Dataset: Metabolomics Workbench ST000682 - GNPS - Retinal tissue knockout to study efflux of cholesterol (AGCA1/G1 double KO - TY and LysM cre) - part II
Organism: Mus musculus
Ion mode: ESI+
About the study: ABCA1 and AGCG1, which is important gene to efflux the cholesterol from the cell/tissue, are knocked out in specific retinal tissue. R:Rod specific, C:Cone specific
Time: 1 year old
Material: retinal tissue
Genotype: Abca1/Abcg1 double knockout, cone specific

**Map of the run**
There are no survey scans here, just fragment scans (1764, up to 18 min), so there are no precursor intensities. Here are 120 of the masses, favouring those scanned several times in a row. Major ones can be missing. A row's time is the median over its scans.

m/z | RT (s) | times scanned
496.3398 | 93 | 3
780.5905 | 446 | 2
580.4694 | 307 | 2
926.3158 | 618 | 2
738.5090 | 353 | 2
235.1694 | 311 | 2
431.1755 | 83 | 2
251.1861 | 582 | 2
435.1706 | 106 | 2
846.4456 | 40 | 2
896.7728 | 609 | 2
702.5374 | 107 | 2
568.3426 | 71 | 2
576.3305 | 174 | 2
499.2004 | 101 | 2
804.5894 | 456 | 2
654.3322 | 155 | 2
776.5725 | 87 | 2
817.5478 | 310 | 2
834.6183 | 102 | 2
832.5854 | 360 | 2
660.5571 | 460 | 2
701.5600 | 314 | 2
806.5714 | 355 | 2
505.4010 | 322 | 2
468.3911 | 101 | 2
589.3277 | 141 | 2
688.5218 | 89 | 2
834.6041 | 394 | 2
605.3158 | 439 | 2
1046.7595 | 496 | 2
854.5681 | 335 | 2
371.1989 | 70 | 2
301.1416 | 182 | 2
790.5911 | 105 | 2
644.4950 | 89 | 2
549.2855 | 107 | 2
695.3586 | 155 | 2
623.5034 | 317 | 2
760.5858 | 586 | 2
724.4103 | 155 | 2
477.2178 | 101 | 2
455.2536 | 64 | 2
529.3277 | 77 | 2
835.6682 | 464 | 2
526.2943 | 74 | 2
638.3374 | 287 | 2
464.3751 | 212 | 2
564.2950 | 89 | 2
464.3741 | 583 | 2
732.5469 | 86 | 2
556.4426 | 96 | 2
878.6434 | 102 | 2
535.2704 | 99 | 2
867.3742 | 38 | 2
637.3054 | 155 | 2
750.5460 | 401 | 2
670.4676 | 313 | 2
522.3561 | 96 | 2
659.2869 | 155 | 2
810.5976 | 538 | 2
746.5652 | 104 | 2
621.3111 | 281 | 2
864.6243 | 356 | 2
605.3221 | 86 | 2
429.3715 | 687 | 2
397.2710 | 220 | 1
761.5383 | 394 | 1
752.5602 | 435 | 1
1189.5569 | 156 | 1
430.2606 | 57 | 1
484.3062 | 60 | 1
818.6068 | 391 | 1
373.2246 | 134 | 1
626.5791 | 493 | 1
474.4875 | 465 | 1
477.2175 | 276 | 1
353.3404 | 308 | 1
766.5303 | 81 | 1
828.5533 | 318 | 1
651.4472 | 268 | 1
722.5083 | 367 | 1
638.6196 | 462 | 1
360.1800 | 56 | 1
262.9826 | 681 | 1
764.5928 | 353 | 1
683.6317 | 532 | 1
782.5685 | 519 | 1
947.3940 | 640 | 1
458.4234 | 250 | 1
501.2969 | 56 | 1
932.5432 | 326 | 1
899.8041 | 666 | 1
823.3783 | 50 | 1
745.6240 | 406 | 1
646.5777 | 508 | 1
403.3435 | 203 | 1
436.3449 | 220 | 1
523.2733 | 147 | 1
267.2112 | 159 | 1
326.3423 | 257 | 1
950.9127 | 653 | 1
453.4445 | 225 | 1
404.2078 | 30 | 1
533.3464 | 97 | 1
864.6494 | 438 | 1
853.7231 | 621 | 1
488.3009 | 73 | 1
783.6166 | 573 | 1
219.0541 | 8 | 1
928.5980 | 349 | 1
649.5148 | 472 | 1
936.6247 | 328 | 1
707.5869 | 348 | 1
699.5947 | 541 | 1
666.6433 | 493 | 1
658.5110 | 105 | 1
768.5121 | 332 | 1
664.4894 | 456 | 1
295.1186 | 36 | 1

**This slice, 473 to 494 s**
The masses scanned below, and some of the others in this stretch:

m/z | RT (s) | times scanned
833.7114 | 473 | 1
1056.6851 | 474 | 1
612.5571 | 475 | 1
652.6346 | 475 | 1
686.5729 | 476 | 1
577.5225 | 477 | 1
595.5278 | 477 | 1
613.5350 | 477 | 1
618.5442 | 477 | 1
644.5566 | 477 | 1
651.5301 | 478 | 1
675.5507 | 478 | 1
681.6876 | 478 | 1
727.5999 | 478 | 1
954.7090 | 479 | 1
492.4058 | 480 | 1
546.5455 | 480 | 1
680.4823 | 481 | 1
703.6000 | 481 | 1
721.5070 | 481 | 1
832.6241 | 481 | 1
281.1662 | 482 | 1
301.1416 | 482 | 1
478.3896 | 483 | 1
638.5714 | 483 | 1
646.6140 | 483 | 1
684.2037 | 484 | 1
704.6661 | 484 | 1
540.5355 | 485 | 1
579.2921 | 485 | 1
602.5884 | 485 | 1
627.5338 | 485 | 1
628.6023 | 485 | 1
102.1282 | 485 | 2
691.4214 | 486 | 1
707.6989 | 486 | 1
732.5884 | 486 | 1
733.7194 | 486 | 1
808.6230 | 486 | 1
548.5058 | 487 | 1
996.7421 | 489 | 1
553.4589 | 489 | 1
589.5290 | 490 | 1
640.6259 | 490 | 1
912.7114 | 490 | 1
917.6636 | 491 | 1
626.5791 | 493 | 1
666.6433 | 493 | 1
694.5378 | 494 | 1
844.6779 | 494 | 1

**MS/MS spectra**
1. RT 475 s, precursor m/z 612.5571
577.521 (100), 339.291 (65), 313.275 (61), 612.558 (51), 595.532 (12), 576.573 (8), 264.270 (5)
DG 16:0_18:1, C37H70O5, [M+NH4]+; diacylglycerol by its class-specific fragments.
Annotated peaks: 264.270 C18H34N+; 313.275 C19H37O3+; 339.291 C21H39O3+; 577.521 C37H69O4+ loss of H2O + NH3; 595.532 C37H71O5+ loss of NH3; 612.558 C37H74NO5+ precursor

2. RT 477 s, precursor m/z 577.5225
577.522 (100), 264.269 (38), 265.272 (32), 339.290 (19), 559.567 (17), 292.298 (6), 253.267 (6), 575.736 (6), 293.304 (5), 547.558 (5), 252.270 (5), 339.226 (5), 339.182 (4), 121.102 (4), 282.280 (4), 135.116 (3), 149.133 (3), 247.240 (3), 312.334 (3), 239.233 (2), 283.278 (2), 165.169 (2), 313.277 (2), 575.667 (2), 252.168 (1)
Comes out with scan 1, and the two masses fit one molecule, C37H70O5, as [M+NH4]+ there and [M+H-H2O]+ here. Going by this scan only: By mass alone: 149.133 C11H17+, 135.116 C10H15+, 121.102 C9H13+. Formula: undetermined. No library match.

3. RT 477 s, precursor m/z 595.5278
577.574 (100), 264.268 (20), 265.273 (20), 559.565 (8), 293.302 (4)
Elutes with scan 1, and the two masses fit one molecule, C37H70O5, as [M+NH4]+ there and [M+H]+ here. The ion is then C37H71O5+.

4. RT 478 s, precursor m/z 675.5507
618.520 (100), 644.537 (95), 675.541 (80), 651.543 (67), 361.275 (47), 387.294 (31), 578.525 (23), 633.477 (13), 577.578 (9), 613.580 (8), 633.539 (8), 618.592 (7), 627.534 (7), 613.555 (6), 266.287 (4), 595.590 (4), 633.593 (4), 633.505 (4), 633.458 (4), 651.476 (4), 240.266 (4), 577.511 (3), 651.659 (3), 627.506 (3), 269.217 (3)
Likely inorganic or metal-containing ion. (p = 0.65)

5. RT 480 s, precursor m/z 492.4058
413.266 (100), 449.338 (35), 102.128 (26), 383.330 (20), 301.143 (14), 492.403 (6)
Best ion formula, uncertain: C30H54NO4+. A better scan would help confirm this. Much of the strong signal is not assigned to this ion.

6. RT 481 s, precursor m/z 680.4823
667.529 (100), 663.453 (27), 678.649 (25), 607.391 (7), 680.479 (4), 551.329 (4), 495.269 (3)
Best ion formula, uncertain: C42H67NO4P+. Much of the strong signal is not assigned to this ion.

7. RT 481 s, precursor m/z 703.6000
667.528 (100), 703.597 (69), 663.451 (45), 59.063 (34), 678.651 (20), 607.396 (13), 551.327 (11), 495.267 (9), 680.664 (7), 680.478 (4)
Ion formula C43H79N2O5+; adduct and structure open. This ion alone may not settle the call. Much of the strong signal is not assigned to this ion.

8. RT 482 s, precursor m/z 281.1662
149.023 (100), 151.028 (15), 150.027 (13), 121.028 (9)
Likely formula C16H22O4 ([M+H]+, ion C16H23O4+). (p = 0.90) Likely class: Benzene and substituted derivatives. The selected precursor is its M+2 isotope peak.

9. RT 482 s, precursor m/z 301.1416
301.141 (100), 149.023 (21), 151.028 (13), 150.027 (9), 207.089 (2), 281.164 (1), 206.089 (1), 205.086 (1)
Likely formula C16H22O4 ([M+Na]+, ion C16H22NaO4+).

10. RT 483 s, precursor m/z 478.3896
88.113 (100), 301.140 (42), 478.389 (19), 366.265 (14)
Best ion formula, uncertain: C29H52NO4+. A better scan would help confirm this. (p = 0.69).
Annotated peaks: 88.113 C5H14N+; 366.265 C21H36NO4+; 478.389 C29H52NO4+ precursor

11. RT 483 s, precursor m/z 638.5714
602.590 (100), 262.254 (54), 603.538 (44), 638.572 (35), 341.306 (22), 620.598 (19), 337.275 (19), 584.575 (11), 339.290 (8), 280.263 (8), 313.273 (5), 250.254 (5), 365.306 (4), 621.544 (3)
Ion formula C39H76NO5+; adduct and structure open. (p = 1.00).
Annotated peaks: 250.254 C17H32N+; 262.254 C18H32N+; 280.263 C18H34NO+; 313.273 C19H37O3+; 337.275 C21H37O3+; 339.290 C21H39O3+; 341.306 C21H41O3+; 603.538 C39H71O4+ loss of H2O + NH3; 638.572 C39H76NO5+ precursor

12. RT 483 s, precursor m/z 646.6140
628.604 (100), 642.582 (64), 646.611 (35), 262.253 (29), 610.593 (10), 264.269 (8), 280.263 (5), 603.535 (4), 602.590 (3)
Likely formula C42H79NO3 ([M+H]+, ion C42H80NO3+). (p = 0.95).
Annotated peaks: 262.253 C18H32N+; 264.269 C18H34N+; 280.263 C18H34NO+; 610.593 C42H76NO+ loss of 2 H2O; 628.604 C42H78NO2+ loss of H2O; 646.611 C42H80NO3+ precursor

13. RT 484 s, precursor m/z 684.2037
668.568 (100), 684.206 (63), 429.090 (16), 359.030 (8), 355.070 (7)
Likely siloxane background ion. A better scan would help confirm this. (p = 0.93)

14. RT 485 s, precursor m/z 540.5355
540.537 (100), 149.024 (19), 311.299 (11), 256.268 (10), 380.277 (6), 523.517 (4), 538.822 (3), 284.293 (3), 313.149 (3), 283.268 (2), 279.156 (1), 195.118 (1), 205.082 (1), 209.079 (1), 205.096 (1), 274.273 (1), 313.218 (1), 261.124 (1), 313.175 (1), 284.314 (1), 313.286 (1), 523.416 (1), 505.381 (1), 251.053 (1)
Best ion formula, uncertain: C34H70NO3+.

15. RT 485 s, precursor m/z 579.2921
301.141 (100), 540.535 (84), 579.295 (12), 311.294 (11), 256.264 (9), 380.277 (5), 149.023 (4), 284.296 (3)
Ion formula C32H44NaO8+; adduct and structure open. A better scan would help confirm this. (p = 0.96).
Annotated peaks: 301.141 C16H22NaO4+; 311.294 C20H39O2+; 579.295 C32H44NaO8+ precursor

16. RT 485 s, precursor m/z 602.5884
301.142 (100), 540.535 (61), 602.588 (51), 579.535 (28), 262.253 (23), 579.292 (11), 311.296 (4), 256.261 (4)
Ion formula C40H76NO2+; adduct and structure open. A better scan would help confirm this. Much of the strong signal is not assigned to this ion.

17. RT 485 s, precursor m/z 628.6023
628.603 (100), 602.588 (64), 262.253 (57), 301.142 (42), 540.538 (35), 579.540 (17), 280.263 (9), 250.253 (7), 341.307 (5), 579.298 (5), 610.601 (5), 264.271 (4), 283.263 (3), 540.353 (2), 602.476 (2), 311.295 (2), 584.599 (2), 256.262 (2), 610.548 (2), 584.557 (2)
Appears at about the same time as scan 12, and the two masses fit one molecule, C42H79NO3, as [M+H]+ there and [M+H-H2O]+ here. A weak lead: Cer 42:3;O2, C42H79NO3, [M+H-H2O]+. (p = 0.63).
Annotated peaks: 250.253 C17H32N+; 262.253 C18H32N+; 280.263 C18H34NO+; 283.263 C18H35O2+; 602.588 C40H76NO2+ loss of C2H2; 628.603 C42H78NO2+ precursor

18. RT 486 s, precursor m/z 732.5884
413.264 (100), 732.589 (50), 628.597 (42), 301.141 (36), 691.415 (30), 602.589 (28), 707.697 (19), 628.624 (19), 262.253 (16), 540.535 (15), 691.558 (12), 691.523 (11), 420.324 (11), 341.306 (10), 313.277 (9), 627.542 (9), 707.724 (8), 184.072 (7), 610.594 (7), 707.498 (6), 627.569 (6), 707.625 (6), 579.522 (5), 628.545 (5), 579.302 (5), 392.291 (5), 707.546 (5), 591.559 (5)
Ranked ion formulas (unconfirmed): C41H83NO7P+ 0.18. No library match.

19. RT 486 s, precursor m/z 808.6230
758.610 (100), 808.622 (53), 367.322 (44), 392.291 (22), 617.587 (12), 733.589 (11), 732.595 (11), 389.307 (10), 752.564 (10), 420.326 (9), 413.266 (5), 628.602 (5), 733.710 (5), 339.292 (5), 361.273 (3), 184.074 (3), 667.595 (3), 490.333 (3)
Best ion formula, uncertain: C47H87NO7P+. (p = 0.81).
Annotated peaks: 367.322 C23H43O3+; 392.291 C20H43NO4P+; 413.266 C19H42O7P+; 617.587 C41H77O3+; 628.602 C42H78NO2+; 732.595 C41H83NO7P+ loss of C6H4; 733.589 C45H82O5P+ loss of C2H5NO2; 758.610 C43H85NO7P+ loss of C4H2; 808.622 C47H87NO7P+ precursor

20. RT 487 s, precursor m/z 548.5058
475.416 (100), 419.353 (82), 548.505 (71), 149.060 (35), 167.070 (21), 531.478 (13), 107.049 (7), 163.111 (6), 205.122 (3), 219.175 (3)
[M+NH4]+ of C35H62O3; probably Irganox 1076, CCCCCCCCCCCCCCCCCCOC(=O)CCc1cc(C(C)(C)C)c(O)c(C(C)(C)C)c1 or a near isomer. (p = 0.77).
Annotated peaks: 107.049 C7H7O+; 149.060 C9H9O2+; 163.111 C11H15O+; 167.070 C9H11O3+; 419.353 C27H47O3+; 475.416 C31H55O3+ loss of C4H11N; 531.478 C35H63O3+ loss of NH3; 548.505 C35H66NO3+ precursor

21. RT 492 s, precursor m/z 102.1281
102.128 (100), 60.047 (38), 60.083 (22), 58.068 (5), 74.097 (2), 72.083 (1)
Best ion formula, uncertain: C6H16N+.

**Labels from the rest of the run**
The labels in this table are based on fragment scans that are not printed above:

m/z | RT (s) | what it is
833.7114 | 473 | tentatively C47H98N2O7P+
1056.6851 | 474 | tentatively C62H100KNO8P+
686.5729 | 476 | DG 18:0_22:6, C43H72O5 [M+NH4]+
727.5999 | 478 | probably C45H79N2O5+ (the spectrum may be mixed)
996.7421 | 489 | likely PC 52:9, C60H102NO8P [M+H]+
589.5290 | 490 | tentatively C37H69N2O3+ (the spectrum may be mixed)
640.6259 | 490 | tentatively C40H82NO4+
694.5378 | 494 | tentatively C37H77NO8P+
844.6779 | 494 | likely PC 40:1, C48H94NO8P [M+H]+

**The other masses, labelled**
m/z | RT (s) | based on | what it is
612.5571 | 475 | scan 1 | DG 16:0_18:1, C37H70O5 [M+NH4]+
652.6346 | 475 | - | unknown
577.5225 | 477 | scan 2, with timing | probably [M+H-H2O]+ of the molecule that gives 612.5571 (DG 16:0_18:1)
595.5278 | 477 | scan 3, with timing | probably [M+H]+ of the molecule that gives 612.5571 (DG 16:0_18:1)
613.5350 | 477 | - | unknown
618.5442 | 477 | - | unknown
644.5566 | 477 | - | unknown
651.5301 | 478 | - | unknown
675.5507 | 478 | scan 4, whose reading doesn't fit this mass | unknown
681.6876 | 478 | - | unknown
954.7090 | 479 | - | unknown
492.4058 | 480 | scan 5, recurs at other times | tentatively C30H54NO4+ (the spectrum may be mixed) (perhaps background, or a peak's tail)
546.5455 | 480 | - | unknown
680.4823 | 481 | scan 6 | tentatively C42H67NO4P+ (the spectrum may be mixed)
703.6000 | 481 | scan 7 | probably C43H79N2O5+ (the spectrum may be mixed)
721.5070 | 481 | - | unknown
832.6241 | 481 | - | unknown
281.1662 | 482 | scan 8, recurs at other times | perhaps an isotope peak of C16H23O4+ (perhaps background, or a peak's tail)
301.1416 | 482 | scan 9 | probably C16H22O4 [M+Na]+
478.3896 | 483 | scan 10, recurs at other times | tentatively C29H52NO4+ (perhaps background, or a peak's tail)
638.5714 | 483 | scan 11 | C39H76NO5+
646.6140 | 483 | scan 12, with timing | probably [M+H]+ of the molecule that gives 628.6023 (tentatively Cer 42:3;O2)
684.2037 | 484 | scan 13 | probably a siloxane background ion
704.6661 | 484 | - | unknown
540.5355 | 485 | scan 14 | tentatively C34H70NO3+
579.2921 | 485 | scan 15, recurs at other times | probably C32H44NaO8+ (perhaps background, or a peak's tail)
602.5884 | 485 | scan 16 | probably C40H76NO2+ (the spectrum may be mixed)
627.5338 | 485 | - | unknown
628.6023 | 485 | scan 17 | tentatively Cer 42:3;O2, C42H79NO3 [M+H-H2O]+
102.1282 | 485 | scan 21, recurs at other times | tentatively C6H16N+ (perhaps background, or a peak's tail)
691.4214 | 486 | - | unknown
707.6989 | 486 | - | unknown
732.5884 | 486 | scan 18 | unknown
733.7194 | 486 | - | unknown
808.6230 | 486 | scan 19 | tentatively C47H87NO7P+
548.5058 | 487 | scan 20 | likely Irganox 1076 or an isomer, C35H62O3 [M+NH4]+, usually a lab contaminant
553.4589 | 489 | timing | probably [M+Na]+ of the molecule that gives 548.5058 (likely Irganox 1076 or an isomer), usually a lab contaminant
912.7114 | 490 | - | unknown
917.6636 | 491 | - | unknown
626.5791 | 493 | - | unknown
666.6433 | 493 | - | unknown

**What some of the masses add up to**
- At 475 s, 3 masses probably come from one molecule, DG 16:0_18:1 (C37H70O5): 612.5571 [M+NH4]+, 595.5278 [M+H]+ and 577.5225 [M+H-H2O]+.
- At 485 s, 2 masses probably come from one molecule, tentatively Cer 42:3;O2 (C42H79NO3): 628.6023 [M+H-H2O]+ and 646.6140 [M+H]+.
- At 487 s, 2 masses probably come from one molecule, likely Irganox 1076 or an isomer (C35H62O3), usually a lab contaminant: 548.5058 [M+NH4]+ and 553.4589 [M+Na]+.